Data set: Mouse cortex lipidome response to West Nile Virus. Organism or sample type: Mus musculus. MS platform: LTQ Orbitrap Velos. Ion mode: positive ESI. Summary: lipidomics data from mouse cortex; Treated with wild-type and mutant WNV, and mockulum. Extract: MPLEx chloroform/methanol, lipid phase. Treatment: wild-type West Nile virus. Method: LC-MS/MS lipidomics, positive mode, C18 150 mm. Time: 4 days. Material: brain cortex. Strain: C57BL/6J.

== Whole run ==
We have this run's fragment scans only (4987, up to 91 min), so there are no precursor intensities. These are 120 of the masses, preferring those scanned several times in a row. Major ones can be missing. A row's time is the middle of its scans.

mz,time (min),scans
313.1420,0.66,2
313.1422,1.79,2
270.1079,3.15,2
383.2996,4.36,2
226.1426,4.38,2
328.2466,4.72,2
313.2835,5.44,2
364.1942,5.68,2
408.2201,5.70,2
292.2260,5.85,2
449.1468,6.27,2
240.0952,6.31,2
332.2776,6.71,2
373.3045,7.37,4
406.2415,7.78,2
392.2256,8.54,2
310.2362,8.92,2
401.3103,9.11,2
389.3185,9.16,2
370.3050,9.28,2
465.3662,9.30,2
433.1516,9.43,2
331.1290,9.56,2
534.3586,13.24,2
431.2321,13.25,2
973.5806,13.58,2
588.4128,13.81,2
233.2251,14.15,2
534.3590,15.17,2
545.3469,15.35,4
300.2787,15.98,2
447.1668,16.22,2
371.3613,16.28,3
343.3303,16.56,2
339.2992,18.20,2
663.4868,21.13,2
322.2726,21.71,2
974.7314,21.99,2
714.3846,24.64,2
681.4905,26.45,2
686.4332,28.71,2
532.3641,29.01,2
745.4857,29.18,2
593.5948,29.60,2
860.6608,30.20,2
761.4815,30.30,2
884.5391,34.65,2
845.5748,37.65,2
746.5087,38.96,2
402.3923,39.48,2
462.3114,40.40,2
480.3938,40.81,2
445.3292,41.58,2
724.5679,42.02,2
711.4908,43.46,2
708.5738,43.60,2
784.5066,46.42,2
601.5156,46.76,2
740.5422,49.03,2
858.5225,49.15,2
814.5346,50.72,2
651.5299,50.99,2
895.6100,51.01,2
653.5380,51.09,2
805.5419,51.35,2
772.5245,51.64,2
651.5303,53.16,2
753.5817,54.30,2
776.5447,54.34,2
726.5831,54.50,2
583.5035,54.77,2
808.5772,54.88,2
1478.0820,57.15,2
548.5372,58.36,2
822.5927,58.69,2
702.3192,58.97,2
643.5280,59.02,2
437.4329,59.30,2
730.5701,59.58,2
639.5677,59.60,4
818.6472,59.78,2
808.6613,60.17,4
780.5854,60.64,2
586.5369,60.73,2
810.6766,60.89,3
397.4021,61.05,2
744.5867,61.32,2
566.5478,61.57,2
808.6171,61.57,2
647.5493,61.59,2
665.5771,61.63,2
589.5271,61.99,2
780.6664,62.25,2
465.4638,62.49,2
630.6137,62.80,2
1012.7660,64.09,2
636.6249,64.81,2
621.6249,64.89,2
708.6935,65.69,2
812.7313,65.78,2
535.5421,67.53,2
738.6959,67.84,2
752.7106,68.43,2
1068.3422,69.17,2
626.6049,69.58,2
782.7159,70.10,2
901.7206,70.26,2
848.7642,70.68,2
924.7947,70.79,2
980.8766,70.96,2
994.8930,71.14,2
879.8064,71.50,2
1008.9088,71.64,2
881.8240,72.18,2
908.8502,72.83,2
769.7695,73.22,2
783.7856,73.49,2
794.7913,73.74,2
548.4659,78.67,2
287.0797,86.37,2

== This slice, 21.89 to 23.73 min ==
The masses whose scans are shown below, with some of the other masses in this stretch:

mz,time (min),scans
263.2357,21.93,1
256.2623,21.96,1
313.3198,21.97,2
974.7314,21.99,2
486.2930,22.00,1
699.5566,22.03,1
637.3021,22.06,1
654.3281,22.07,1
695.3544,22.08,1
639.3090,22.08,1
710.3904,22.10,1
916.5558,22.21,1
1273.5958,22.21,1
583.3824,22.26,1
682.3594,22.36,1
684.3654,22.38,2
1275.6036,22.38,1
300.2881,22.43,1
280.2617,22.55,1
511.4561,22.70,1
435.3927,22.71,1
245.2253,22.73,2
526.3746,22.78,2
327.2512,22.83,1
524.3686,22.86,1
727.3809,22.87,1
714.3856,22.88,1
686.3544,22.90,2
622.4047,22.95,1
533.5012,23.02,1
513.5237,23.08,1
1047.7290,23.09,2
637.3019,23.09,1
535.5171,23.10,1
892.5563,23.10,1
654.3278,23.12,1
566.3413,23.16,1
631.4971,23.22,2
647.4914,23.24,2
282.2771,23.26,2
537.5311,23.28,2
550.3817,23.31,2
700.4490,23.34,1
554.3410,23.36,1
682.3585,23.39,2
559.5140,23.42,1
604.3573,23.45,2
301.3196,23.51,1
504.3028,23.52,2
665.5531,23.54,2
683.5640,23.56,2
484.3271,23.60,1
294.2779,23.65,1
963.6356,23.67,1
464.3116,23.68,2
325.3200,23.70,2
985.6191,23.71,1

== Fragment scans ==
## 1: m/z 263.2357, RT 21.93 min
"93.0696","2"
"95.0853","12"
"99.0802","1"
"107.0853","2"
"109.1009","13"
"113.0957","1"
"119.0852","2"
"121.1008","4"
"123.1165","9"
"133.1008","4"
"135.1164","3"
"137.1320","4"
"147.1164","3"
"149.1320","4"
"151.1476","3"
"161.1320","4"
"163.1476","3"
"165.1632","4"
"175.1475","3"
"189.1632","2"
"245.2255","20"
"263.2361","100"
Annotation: Likely the lipid FA 18:2 (C18H32O2, [M+H-H2O]+). Estimated probability 0.72.
Annotated peaks: 263.2361 C18H31O+ precursor; 245.2255 C18H29+ (H2O lost); 189.1632 C14H21+ (C4H10O lost); 175.1475 C13H19+ (C5H12O lost); 165.1632 C12H21+ (C6H10O lost); 163.1476 C12H19+ (C6H12O lost); 161.1320 C12H17+ (C6H14O lost); 151.1476 C11H19+ (C7H12O lost); 149.1320 C11H17+ (C7H14O lost); 147.1164 C11H15+ (C7H16O lost); 137.1320 C10H17+ (C8H14O lost); 135.1164 C10H15+ (C8H16O lost); 133.1008 C10H13+ (C8H18O lost); 123.1165 C9H15+ (C9H16O lost); 121.1008 C9H13+ (C9H18O lost); 119.0852 C9H11+ (C9H20O lost); 113.0957 C7H13O+ (C11H18 lost); 109.1009 C8H13+ (C10H18O lost); 107.0853 C8H11+ (C10H20O lost); 99.0802 C6H11O+ (C12H20 lost); 95.0853 C7H11+ (C11H20O lost); 93.0696 C7H9+ (C11H22O lost)

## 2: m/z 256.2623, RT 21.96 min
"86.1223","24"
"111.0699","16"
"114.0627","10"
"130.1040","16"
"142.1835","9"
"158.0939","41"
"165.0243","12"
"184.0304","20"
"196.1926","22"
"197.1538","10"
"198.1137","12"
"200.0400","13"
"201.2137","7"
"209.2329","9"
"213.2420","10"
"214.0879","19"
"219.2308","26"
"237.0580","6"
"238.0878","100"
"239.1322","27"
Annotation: Tentative composition C16H34NO+.

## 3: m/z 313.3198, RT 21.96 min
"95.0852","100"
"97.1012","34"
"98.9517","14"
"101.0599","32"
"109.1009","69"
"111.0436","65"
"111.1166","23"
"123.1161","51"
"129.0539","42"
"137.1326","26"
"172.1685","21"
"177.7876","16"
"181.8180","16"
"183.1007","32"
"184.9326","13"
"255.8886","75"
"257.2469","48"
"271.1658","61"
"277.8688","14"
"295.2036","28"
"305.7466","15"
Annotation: Low-mass fragments fit 111.1166 C8H15+, 111.0436 C6H7O2+, 109.1009 C8H13+, 101.0599 C5H9O2+, 97.1012 C7H13+, 95.0852 C7H11+. Formula: undetermined. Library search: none.

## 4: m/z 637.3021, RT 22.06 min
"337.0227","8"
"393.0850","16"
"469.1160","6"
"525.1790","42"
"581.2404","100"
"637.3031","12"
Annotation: Precursor loses C4H8 to 581.2404. Formula candidates: C27H50NaO15+ 0.37. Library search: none.

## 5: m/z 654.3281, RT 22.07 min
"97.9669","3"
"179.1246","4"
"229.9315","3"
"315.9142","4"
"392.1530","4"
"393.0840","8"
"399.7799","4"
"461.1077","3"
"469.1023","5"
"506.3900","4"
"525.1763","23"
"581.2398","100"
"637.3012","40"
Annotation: Tentative composition C33H54NO8P2+. Estimated probability 0.58.
Annotated peaks: 637.3012 C33H51O8P2+ (NH3 lost); 581.2398 C29H43O8P2+ (C4H11N lost); 525.1763 C25H35O8P2+ (C8H19N lost); 393.0840 C15H23O8P2+
Ranked candidates for C33H50O8P2 [M+NH4]+: CC(C)(C)c1ccc(OP2(=O)OCC3(CO2)COP(=O)(Oc2ccc(C(C)(C)C)cc2C(C)(C)C)OC3)c(C(C)(C)C)c1 0.33; other 0.67

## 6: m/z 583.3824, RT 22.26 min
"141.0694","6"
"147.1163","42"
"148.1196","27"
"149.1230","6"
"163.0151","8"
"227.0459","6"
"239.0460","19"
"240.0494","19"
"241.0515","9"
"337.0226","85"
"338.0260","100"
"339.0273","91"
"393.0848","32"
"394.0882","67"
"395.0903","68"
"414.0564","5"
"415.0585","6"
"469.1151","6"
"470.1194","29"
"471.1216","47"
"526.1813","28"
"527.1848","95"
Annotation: Low-mass fragments fit 147.1163 C11H15+, 141.0694 C11H9+. Formula: undetermined. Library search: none.

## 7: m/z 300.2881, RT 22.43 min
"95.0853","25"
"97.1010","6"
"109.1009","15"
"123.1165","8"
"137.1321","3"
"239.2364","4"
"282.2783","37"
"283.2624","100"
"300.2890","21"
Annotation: Likely Palmitoylethanolamide, CCCCCCCCCCCCCCCC(=O)NCCO or a close isomer (C18H37NO2, [M+H]+). Estimated probability 0.75.
Annotated peaks: 300.2890 C18H38NO2+ precursor; 283.2624 C18H35O2+ (NH3 lost); 282.2783 C18H36NO+ (H2O lost); 239.2364 C16H31O+ (C2H7NO lost); 123.1165 C9H15+; 109.1009 C8H13+; 97.1010 C7H13+; 95.0853 C7H11+

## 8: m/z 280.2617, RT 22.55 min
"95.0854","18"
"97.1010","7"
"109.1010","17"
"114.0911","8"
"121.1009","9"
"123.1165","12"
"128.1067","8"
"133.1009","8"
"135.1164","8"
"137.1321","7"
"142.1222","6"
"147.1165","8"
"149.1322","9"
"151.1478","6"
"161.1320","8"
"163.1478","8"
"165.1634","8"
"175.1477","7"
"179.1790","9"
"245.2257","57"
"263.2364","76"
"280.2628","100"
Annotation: Likely the lipid FA 18:2 amide (C18H33NO, [M+H]+). Estimated probability 0.76.
Annotated peaks: 280.2628 C18H34NO+ precursor; 263.2364 C18H31O+ (NH3 lost); 245.2257 C18H29+ (H2O + NH3 lost); 179.1790 C13H23+ (C5H11NO lost); 165.1634 C12H21+ (C6H13NO lost); 163.1478 C12H19+ (C6H15NO lost); 151.1478 C11H19+ (C7H15NO lost); 149.1322 C11H17+ (C7H17NO lost); 147.1165 C11H15+; 142.1222 C8H16NO+ (C10H18 lost); 137.1321 C10H17+ (C8H17NO lost); 135.1164 C10H15+ (C8H19NO lost); 133.1009 C10H13+; 128.1067 C7H14NO+ (C11H20 lost); 123.1165 C9H15+ (C9H19NO lost); 121.1009 C9H13+ (C9H21NO lost); 114.0911 C6H12NO+ (C12H22 lost); 109.1010 C8H13+ (C10H21NO lost); 97.1010 C7H13+ (C11H21NO lost); 95.0854 C7H11+ (C11H23NO lost)

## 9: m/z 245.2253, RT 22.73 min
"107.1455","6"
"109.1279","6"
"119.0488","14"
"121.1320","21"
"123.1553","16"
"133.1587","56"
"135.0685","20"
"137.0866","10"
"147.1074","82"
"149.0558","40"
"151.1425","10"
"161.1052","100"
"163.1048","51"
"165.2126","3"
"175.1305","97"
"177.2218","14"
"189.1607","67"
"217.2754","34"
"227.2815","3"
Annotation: Ion formula C18H29+; adduct and structure open. This scan alone may not settle the call. Some main peaks are unassigned, so the spectrum may be mixed.

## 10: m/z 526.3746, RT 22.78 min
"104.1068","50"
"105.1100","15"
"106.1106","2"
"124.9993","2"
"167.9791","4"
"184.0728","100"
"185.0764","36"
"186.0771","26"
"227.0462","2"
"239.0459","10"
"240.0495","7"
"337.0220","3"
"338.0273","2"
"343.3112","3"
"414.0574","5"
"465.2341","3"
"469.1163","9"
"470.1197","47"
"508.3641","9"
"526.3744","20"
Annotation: Ion formula C26H55NO7P+; adduct and structure open. Estimated probability 0.94. Class: Glycerophospholipids. What was isolated is the M+2 isotope of that ion.

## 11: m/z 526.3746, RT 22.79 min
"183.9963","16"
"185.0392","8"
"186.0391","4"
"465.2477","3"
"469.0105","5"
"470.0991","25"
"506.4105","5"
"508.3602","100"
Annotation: Ion formula C26H55NO7P+; adduct and structure open. What was isolated is the M+2 isotope of that ion.

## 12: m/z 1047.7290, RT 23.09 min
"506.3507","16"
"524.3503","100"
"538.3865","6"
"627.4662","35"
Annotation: Ion formula C52H109N2O14P2+; adduct and structure open. This scan alone may not settle the call. Some main peaks are unassigned, so the spectrum may be mixed.

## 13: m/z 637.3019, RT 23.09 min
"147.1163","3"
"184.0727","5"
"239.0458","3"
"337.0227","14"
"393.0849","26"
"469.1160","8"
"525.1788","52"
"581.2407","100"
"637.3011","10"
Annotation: Precursor loses C4H8 to 581.2407. Formula candidates: C27H50NaO15+ 0.37. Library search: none.

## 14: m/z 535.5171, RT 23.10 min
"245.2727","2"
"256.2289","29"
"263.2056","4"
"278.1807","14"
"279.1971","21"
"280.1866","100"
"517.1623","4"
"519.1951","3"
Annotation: Ion formula C34H67N2O2+; adduct and structure open. This scan alone may not settle the call. Some main peaks are unassigned, so the spectrum may be mixed.

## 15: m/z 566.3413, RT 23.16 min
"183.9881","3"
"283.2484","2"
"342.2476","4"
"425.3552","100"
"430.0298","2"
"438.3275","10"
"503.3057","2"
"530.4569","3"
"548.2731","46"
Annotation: Ion formula C27H53NO9P+; adduct and structure open. This scan alone may not settle the call. Estimated probability 0.98.

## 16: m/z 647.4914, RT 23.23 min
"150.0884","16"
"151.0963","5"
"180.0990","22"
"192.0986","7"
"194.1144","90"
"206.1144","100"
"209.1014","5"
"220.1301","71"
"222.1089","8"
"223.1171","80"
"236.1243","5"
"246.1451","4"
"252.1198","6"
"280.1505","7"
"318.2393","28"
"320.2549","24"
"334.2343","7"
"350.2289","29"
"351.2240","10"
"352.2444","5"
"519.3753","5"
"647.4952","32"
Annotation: Tentative composition C36H68N2NaO6+. Estimated probability 0.50.
Annotated peaks: 647.4952 C36H68N2NaO6+ precursor; 519.3753 C28H52N2NaO5+ (C8H16O lost); 352.2444 C18H35NNaO4+; 351.2240 C17H32N2NaO4+; 350.2289 C18H33NNaO4+; 334.2343 C18H33NNaO3+; 320.2549 C18H35NNaO2+; 318.2393 C18H33NNaO2+; 280.1505 C13H23NNaO4+; 252.1198 C11H19NNaO4+; 246.1451 C13H21NNaO2+; 236.1243 C11H19NNaO3+; 223.1171 C9H19O6+; 222.1089 C10H17NNaO3+; 220.1301 C11H19NNaO2+; 209.1014 C8H17O6+; 206.1144 C10H17NNaO2+; 194.1144 C9H17NNaO2+; 192.0986 C9H15NNaO2+; 180.0990 C8H15NNaO2+; 151.0963 C6H15O4+; 150.0884 C7H13NNaO+

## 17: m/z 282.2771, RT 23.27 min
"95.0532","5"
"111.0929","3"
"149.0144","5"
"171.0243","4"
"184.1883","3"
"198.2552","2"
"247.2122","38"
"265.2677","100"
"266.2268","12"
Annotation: Ion formula C18H36NO+; adduct and structure open. This scan alone may not settle the call. Some main peaks are unassigned, so the spectrum may be mixed.

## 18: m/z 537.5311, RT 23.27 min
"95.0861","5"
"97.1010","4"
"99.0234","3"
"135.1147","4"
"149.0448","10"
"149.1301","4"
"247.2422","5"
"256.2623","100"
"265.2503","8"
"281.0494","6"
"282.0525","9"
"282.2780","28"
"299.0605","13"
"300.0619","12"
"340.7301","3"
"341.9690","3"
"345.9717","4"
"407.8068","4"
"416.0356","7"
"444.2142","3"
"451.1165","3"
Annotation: Tentative composition C34H69N2O2+. This scan alone may not settle the call. Estimated probability 0.69.
Annotated peaks: 282.2780 C18H36NO+; 256.2623 C16H34NO+; 247.2422 C18H31+; 97.1010 C7H13+; 95.0861 C7H11+

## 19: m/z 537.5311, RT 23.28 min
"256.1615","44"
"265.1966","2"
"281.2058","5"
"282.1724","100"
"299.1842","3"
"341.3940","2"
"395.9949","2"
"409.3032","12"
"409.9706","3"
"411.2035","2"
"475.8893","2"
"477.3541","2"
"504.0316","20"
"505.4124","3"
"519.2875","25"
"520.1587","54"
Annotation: Tentative composition C34H69N2O2+. This scan alone may not settle the call. Some main peaks are unassigned, so the spectrum may be mixed.

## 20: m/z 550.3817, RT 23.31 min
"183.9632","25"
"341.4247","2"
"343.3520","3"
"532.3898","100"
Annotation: Ion formula C28H57NO7P+; adduct and structure open. This scan alone may not settle the call. Some main peaks are unassigned, so the spectrum may be mixed.

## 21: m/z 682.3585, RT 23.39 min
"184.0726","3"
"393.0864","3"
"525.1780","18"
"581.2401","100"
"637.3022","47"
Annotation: Precursor loses C2H7N to 637.3022. Formula candidates: C29H57NNaO15+ 0.20. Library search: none.

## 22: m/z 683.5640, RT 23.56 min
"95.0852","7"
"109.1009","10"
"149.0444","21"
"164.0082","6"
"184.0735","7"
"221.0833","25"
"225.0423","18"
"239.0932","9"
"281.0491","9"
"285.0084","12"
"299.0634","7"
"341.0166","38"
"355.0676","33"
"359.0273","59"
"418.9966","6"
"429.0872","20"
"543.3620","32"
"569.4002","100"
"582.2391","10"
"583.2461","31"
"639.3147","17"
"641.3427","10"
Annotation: Reads as siloxane background ion. Estimated probability 0.95.

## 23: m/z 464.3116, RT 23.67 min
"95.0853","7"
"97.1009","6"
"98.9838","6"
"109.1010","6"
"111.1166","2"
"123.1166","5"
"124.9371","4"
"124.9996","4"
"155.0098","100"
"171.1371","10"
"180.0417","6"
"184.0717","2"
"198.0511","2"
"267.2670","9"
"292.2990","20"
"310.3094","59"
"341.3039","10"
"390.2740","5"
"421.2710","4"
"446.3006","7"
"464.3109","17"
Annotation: C23H47NO6P+; most likely C23H46NO6P as [M+H]+. No structure assigned. Estimated probability 0.78.
Annotated peaks: 464.3109 C23H47NO6P+ precursor; 446.3006 C23H45NO5P+ (H2O lost); 390.2740 C20H41NO4P+ (C3H6O2 lost); 341.3039 C21H41O3+ (C2H6NO3P lost); 310.3094 C20H40NO+ (C3H7O5P lost); 292.2990 C20H38N+ (C3H9O6P lost); 267.2670 C18H35O+ (C5H12NO5P lost); 180.0417 C5H11NO4P+; 171.1371 C10H19O2+; 155.0098 C3H8O5P+; 123.1166 C9H15+; 109.1010 C8H13+; 98.9838 H4O4P+; 97.1009 C7H13+; 95.0853 C7H11+

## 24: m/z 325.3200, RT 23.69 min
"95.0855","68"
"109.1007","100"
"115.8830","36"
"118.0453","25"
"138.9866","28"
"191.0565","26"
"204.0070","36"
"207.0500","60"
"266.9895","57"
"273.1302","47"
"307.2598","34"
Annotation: Low-mass fragments fit 109.1007 C8H13+, 95.0855 C7H11+. Formula: undetermined. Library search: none.

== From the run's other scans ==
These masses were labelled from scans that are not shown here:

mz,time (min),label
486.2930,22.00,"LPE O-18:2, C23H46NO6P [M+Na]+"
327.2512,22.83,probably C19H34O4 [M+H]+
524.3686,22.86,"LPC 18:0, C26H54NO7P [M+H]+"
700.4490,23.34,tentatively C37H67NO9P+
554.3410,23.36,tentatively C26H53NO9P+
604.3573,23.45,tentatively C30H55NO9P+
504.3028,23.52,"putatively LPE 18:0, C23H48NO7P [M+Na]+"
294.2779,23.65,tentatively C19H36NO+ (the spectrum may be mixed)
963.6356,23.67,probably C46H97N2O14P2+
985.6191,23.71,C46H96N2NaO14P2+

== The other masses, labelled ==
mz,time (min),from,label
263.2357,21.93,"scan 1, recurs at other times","likely FA 18:2, C18H32O2 [M+H-H2O]+ (perhaps background, or a peak's tail)"
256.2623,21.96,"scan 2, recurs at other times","tentatively C16H34NO+ (perhaps background, or a peak's tail)"
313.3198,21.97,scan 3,no label
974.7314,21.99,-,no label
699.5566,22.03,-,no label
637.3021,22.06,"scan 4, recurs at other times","no label (perhaps background, or a peak's tail)"
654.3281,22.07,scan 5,tentatively C33H54NO8P2+
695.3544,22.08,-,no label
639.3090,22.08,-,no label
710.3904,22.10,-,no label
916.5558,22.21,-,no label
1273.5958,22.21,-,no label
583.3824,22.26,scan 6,no label
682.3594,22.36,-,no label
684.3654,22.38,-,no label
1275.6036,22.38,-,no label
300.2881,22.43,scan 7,"likely Palmitoylethanolamide or an isomer, C18H37NO2 [M+H]+"
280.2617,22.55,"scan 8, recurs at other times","likely FA 18:2 amide, C18H33NO [M+H]+ (perhaps background, or a peak's tail)"
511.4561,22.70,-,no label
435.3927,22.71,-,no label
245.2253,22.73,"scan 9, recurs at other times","probably C18H29+ (the spectrum may be mixed) (perhaps background, or a peak's tail)"
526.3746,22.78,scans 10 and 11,perhaps an isotope peak of C26H55NO7P+
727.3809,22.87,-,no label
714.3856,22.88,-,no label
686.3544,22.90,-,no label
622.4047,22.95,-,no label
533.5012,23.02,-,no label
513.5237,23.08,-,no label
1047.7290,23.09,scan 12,probably C52H109N2O14P2+ (the spectrum may be mixed)
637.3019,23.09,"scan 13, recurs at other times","no label (perhaps background, or a peak's tail)"
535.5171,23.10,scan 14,probably C34H67N2O2+ (the spectrum may be mixed)
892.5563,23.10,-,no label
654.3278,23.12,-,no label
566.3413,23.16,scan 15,probably C27H53NO9P+
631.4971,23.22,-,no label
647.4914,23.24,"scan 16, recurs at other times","tentatively C36H68N2NaO6+ (perhaps background, or a peak's tail)"
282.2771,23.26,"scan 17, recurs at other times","probably C18H36NO+ (the spectrum may be mixed) (perhaps background, or a peak's tail)"
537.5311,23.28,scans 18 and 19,tentatively C34H69N2O2+
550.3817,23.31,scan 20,probably C28H57NO7P+ (the spectrum may be mixed)
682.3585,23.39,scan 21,no label
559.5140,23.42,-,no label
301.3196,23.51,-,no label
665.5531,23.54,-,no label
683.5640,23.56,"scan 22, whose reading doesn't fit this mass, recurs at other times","no label (perhaps background, or a peak's tail)"
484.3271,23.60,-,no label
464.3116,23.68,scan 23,probably C23H46NO6P [M+H]+
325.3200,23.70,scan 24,no label